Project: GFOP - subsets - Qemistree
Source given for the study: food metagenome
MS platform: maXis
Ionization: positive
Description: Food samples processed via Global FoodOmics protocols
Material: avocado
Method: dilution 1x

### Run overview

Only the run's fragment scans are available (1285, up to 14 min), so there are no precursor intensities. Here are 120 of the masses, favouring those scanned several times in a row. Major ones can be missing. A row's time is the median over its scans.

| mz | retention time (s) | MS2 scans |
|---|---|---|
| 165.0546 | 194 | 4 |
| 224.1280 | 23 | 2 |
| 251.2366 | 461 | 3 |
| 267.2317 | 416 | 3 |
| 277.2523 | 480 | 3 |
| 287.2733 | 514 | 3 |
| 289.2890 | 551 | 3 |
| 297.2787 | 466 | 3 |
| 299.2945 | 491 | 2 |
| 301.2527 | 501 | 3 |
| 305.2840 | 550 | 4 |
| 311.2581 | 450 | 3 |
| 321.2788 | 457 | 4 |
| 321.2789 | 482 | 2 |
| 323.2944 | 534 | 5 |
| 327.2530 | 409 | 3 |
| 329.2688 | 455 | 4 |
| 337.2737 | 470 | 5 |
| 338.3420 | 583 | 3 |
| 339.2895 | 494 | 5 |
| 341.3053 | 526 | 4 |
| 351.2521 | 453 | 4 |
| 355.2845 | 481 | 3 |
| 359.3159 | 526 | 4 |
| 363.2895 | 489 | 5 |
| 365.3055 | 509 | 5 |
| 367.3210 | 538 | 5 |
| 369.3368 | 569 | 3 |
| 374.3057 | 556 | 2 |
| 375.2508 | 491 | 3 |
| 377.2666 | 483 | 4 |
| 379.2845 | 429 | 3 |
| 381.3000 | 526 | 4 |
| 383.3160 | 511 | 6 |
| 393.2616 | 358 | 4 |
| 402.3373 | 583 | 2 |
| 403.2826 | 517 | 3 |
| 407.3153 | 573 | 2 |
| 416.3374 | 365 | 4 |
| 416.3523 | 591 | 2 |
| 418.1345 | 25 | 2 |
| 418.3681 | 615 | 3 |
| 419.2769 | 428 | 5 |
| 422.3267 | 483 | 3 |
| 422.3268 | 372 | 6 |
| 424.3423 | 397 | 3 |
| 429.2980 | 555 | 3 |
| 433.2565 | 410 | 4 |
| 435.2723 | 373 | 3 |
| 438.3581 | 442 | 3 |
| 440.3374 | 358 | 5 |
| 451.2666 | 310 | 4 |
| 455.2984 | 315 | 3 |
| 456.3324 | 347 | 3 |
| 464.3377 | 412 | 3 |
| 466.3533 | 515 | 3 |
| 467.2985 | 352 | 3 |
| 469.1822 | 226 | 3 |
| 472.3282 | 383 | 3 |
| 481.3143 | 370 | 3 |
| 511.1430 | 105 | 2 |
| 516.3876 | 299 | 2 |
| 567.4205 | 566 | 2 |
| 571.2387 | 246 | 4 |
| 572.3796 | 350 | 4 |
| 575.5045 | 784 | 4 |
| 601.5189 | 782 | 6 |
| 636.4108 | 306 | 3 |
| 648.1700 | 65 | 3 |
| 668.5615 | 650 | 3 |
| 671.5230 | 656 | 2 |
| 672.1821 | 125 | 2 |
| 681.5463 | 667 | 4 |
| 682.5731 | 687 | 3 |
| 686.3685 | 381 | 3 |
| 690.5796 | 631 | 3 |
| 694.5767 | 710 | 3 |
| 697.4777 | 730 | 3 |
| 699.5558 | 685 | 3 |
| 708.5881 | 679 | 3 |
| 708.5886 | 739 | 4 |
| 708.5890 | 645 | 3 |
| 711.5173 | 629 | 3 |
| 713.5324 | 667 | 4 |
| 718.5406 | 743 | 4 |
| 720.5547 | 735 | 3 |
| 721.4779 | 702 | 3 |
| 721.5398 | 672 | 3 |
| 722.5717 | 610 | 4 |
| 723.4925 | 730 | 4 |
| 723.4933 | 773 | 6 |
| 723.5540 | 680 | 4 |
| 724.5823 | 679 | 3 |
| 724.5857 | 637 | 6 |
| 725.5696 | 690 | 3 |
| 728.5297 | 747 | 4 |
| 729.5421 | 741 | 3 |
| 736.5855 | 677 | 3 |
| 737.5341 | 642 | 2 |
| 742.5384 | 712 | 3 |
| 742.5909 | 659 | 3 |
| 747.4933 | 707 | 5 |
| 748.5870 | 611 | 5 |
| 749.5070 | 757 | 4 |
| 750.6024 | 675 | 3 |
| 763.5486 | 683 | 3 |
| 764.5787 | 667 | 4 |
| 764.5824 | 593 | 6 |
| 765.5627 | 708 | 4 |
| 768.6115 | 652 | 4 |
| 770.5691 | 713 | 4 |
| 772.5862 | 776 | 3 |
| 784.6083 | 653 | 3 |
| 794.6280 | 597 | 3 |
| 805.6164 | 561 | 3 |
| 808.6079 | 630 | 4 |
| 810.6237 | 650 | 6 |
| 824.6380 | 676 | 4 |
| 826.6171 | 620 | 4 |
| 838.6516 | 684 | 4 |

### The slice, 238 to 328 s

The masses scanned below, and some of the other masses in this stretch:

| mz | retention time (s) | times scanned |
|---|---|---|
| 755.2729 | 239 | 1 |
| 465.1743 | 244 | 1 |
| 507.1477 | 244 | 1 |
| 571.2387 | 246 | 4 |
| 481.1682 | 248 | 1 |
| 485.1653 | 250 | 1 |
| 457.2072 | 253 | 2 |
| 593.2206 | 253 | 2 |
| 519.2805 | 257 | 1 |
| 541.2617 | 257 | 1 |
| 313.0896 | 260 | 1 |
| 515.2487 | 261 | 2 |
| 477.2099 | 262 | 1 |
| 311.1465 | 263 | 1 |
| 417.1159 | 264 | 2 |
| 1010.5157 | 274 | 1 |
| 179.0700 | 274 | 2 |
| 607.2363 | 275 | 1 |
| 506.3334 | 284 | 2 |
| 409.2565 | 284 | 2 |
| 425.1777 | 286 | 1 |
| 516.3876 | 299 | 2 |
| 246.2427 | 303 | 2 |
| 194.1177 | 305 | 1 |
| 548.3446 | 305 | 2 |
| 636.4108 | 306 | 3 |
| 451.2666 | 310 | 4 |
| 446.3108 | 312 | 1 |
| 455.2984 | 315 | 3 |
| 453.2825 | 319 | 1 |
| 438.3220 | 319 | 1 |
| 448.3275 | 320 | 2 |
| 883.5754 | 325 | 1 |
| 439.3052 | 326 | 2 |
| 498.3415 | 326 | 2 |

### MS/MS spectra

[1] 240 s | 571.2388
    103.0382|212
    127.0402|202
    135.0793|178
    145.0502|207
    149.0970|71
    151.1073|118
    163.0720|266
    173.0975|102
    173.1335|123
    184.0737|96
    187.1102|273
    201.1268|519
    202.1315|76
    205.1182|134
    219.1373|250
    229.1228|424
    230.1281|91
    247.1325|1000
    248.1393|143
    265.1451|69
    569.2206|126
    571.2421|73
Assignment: Precursor loses C12H20O10 to 247.1325.

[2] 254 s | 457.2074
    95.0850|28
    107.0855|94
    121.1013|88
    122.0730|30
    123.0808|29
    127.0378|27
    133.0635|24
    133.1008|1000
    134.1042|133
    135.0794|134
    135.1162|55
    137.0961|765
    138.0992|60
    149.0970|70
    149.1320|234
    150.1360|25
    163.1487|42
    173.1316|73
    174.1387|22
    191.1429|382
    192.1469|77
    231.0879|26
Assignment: Composition C22H33O10+; not identified further. (p = 0.98).
Peak assignments:
  107.0855 C8H11+
  133.1008 C10H13+
  137.0961 C9H13O+
  149.0970 C10H13O+
  149.1320 C11H17+
  163.1487 C12H19+
  191.1429 C13H19O+

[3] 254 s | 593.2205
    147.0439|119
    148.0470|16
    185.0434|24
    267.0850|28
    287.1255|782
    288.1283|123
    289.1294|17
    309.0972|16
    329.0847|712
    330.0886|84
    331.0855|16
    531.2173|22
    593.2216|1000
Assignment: C27H38NaO13+; most likely C27H38O13 as [M+Na]+. No structure assigned. (p = 0.99).
Peak assignments:
  147.0439 C9H7O2+
  287.1255 C15H20NaO4+
  329.0847 C12H18NaO9+
  593.2216 C27H38NaO13+ precursor

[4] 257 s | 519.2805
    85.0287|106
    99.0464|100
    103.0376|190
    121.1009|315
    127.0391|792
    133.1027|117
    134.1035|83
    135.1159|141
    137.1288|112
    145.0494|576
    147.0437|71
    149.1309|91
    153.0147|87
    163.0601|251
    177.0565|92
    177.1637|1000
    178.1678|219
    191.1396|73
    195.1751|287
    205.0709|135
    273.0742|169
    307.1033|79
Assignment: C25H43O11+; most likely C25H42O11 as [M+H]+. No structure assigned. (p = 0.74).
Peak assignments:
  85.0287 C4H5O2+
  127.0391 C6H7O3+
  145.0494 C6H9O4+
  147.0437 C9H7O2+
  163.0601 C6H11O5+
  177.1637 C13H21+
  195.1751 C13H23O+
  205.0709 C8H13O6+
  307.1033 C12H19O9+

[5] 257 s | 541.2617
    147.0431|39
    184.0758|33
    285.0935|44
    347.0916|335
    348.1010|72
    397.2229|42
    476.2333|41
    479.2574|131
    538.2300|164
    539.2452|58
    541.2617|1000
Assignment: Elutes with scan 4, and together they fit one molecule, C25H42O11, as [M+H]+ there and [M+Na]+ here. The ion is then C25H42NaO11+.

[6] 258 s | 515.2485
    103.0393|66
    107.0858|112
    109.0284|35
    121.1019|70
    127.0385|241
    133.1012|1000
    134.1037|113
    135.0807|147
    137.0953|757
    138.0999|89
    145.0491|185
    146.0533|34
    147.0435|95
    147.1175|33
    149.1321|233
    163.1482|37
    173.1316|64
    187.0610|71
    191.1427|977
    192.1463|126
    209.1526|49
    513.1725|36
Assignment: C25H39O11+; most likely C25H38O11 as [M+H]+. No structure assigned. (p = 0.85).
Peak assignments:
  103.0393 C4H7O3+
  107.0858 C8H11+
  127.0385 C6H7O3+
  133.1012 C10H13+
  135.0807 C9H11O+
  145.0491 C6H9O4+
  147.0435 C9H7O2+
  149.1321 C11H17+
  187.0610 C8H11O5+
  191.1427 C13H19O+
Ranked candidates for C25H38O11 [M+H]+:
  CC1=CC(=O)CC(C)(C)C1C=CC(C)OC1OC(COC(=O)CC(C)(O)CC(=O)O)C(O)C(O)C1O (in silico): 9%
  CC1=CC(=O)CC(C)(C)C1C=CC(C)OC1OC(CO)C(O)C(OC(=O)CC(C)(O)CC(=O)O)C1O (in silico): 7%
  other: 84%

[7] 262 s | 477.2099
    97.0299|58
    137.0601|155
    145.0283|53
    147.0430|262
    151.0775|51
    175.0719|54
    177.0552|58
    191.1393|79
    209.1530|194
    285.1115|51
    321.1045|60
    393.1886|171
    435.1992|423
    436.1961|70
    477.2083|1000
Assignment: Precursor loses C2H2O to 435.1992. Fragments with one fitting formula: 137.0601 C8H9O2+.

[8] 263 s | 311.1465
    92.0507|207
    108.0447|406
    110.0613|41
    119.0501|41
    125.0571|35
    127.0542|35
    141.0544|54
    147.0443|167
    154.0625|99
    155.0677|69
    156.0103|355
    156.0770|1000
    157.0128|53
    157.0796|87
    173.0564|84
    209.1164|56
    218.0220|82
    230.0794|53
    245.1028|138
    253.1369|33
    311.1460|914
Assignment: Possibly a dimer of the ion at 156.0770. Fragments with one fitting formula: 156.0770 C6H10N3O2+, 108.0447 C6H6NO+.

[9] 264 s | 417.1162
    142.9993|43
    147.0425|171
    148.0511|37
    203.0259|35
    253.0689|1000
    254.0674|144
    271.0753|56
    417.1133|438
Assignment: Best ion formula, uncertain: C19H22NaO9+. (p = 0.83).
Peak assignments:
  147.0425 C7H8NaO2+
  253.0689 C10H14NaO6+ loss of C9H8O3
  417.1133 C19H22NaO9+ precursor

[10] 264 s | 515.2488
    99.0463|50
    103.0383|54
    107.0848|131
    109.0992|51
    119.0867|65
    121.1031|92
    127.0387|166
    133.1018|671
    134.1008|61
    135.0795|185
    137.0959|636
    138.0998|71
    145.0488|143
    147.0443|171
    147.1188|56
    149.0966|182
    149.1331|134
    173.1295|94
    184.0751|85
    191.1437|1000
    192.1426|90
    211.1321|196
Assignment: Composition C25H39O11+; not identified further. (p = 1.00).
Peak assignments:
  103.0383 C4H7O3+
  107.0848 C8H11+
  127.0387 C6H7O3+
  133.1018 C10H13+
  137.0959 C9H13O+
  145.0488 C6H9O4+
  147.0443 C9H7O2+
  149.0966 C10H13O+
  149.1331 C11H17+
  191.1437 C13H19O+

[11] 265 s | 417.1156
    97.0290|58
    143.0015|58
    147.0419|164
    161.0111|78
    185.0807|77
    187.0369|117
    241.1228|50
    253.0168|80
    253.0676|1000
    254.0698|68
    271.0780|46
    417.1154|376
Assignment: Best ion formula, uncertain: C19H22NaO9+.

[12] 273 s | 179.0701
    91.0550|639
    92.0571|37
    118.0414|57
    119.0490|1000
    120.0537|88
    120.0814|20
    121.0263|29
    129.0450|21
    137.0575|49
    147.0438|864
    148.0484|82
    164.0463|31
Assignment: [M+H]+ of C10H10O3; best candidate, uncertain: Methyl 4-hydroxycinnamate, COC(=O)C=Cc1ccc(O)cc1. (p = 0.67).
Peak assignments:
  91.0550 C7H7+ loss of C3H4O3
  119.0490 C8H7O+ loss of C2H4O2
  147.0438 C9H7O2+ loss of CH4O
Ranked candidates for C10H10O3 [M+H]+:
  Methyl 4-hydroxycinnamate, COC(=O)C=Cc1ccc(O)cc1: 67%
  other: 33%

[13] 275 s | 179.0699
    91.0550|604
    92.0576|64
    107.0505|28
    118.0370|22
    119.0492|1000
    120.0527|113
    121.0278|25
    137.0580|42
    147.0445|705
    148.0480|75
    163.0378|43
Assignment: [M+H]+ of C10H10O3; best candidate, uncertain: Methyl 4-hydroxycinnamate, COC(=O)C=Cc1ccc(O)cc1. (p = 0.67).
Peak assignments:
  91.0550 C7H7+ loss of C3H4O3
  119.0492 C8H7O+ loss of C2H4O2
  147.0445 C9H7O2+ loss of CH4O
Ranked candidates for C10H10O3 [M+H]+:
  Methyl 4-hydroxycinnamate, COC(=O)C=Cc1ccc(O)cc1: 67%
  other: 33%

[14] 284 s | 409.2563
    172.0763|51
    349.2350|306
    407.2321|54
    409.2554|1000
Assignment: Best ion formula, uncertain: C21H38NaO6+. (p = 0.85).
Peak assignments:
  349.2350 C19H34NaO4+ loss of C2H4O2
  409.2554 C21H38NaO6+ precursor

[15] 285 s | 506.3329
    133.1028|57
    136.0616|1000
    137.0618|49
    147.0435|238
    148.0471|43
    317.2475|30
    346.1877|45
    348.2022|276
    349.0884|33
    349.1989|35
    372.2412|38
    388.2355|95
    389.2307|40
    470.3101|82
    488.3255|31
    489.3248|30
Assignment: C26H44N5O5+; most likely C26H43N5O5 as [M+H]+. No structure assigned. (p = 0.96).
Peak assignments:
  136.0616 C5H6N5+
  147.0435 C9H7O2+
  346.1877 C17H24N5O3+ loss of C9H20O2
  348.2022 C17H26N5O3+ loss of C9H18O2
  388.2355 C20H30N5O3+ loss of C6H14O2
Ranked candidates for C26H43N5O5 [M+H]+:
  CCCCCCCCCCCCCCCC(=O)OCC1OC(n2cnc3c(N)ncnc32)C(O)C1O: 12%
  CCCCCCCCCCCCCCCC(=O)C1(n2cnc3c(N)ncnc32)OC(CO)C(O)C1O: 3%
  other: 85%

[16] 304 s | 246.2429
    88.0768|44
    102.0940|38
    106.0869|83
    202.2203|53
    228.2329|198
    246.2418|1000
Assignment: Composition C14H32NO2+; not identified further. (p = 1.00).
Peak assignments:
  228.2329 C14H30NO+ loss of H2O
  246.2418 C14H32NO2+ precursor

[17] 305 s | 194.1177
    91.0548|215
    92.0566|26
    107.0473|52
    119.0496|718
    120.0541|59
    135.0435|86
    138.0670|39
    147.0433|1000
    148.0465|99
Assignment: Best ion formula, uncertain: C11H16NO2+. This spectrum alone may not be enough to confirm it. Much of the strong signal is not assigned to this ion.

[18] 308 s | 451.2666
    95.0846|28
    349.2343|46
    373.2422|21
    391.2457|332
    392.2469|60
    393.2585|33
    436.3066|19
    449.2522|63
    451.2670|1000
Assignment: C23H40NaO7+; most likely C23H40O7 as [M+Na]+. No structure assigned. (p = 0.78).
Peak assignments:
  349.2343 C19H34NaO4+ loss of C4H6O3
  391.2457 C21H36NaO5+ loss of C2H4O2
  451.2670 C23H40NaO7+ precursor

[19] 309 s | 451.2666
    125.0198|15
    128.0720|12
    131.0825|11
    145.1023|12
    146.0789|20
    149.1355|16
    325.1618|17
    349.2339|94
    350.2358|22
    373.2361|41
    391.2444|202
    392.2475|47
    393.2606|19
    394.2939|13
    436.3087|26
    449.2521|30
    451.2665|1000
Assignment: C23H40NaO7+; most likely C23H40O7 as [M+Na]+. No structure assigned.

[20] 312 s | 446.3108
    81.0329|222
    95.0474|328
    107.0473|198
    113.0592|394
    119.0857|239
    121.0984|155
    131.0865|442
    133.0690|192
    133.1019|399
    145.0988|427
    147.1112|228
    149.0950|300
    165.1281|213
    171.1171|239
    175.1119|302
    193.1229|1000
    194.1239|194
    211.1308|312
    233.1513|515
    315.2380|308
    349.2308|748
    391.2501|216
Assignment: Comes out with scan 18, and together they fit one molecule, C23H40O7, as [M+Na]+ there and [M+NH4]+ here. That would make the ion C23H44NO7+.

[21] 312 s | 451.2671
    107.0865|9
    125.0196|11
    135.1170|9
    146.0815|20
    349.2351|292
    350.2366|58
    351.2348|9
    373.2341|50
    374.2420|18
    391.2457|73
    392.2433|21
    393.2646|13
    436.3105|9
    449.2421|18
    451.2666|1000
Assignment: C23H40NaO7+; most likely C23H40O7 as [M+Na]+. No structure assigned. (p = 0.96).
Peak assignments:
  349.2351 C19H34NaO4+ loss of C4H6O3
  373.2341 C21H34NaO4+ loss of C2H6O3
  391.2457 C21H36NaO5+ loss of C2H4O2
  393.2646 C23H37O5+
  451.2666 C23H40NaO7+ precursor

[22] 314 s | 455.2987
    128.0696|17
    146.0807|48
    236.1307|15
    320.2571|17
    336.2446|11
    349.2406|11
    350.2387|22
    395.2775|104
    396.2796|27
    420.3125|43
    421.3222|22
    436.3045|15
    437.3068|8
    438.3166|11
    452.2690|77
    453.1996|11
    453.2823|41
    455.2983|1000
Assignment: C23H44NaO7+; most likely C23H44O7 as [M+Na]+. No structure assigned.

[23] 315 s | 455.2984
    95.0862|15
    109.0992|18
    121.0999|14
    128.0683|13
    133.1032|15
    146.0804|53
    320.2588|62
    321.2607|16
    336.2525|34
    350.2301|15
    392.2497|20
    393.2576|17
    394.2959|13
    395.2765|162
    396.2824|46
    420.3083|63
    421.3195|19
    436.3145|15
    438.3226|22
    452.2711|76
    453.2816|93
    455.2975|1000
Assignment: C23H44NaO7+; most likely C23H44O7 as [M+Na]+. No structure assigned.

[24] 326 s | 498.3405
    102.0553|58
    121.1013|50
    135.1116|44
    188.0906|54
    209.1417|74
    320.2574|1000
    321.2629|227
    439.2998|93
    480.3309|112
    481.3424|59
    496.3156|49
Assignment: Precursor loses H2O to 480.3309. Tentative formulas, best first: C27H48NO7+ 0.62. Top candidate: [M+H]+ of C27H47NO7. If C27H48NO7+: assigned ions: 480.3309 C27H46NO6+, 102.0553 C4H8NO2+.

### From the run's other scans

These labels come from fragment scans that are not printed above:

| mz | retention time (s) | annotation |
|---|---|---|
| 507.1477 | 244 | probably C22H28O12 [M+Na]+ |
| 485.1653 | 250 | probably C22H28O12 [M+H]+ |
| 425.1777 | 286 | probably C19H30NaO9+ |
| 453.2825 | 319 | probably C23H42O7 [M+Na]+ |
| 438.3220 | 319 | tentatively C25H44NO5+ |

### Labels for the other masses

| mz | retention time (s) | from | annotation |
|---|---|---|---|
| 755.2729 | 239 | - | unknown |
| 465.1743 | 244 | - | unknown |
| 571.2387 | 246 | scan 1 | unknown |
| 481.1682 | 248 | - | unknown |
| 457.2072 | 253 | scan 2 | C22H33O10+ |
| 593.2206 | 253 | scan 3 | probably C27H38O13 [M+Na]+ |
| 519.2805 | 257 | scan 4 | probably C25H42O11 [M+H]+ |
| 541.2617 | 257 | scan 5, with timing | probably [M+Na]+ of the molecule that gives 519.2805 (C25H42O11) |
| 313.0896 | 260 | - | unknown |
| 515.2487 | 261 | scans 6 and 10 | probably C25H38O11 [M+H]+ |
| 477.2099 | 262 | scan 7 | unknown |
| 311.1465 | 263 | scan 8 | unknown |
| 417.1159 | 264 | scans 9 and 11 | tentatively C19H22NaO9+ |
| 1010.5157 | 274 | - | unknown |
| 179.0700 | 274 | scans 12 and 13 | tentatively Methyl 4-hydroxycinnamate, C10H10O3 [M+H]+ |
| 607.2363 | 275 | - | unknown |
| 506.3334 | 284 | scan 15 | probably C26H43N5O5 [M+H]+ |
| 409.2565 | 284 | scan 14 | tentatively C21H38NaO6+ |
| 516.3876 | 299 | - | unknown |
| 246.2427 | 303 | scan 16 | C14H32NO2+ |
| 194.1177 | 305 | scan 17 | tentatively C11H16NO2+ (the spectrum may be mixed) |
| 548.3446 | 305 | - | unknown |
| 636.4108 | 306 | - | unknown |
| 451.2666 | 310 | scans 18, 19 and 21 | probably C23H40O7 [M+Na]+ |
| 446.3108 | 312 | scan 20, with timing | probably [M+NH4]+ of the molecule that gives 451.2666 (C23H40O7) |
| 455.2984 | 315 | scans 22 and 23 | probably C23H44O7 [M+Na]+ |
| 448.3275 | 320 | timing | probably [M+NH4]+ of the molecule that gives 453.2825 (C23H42O7) |
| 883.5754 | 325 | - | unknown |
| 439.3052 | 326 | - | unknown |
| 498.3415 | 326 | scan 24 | unknown |

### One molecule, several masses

- At 257 s, 2 masses probably come from one molecule, C25H42O11: 519.2805 [M+H]+ and 541.2617 [M+Na]+.
- At 310 s, 2 masses probably come from one molecule, C23H40O7: 451.2666 [M+Na]+ and 446.3108 [M+NH4]+.
- At 319 s, 2 masses probably come from one molecule, C23H42O7: 453.2825 [M+Na]+ and 448.3275 [M+NH4]+.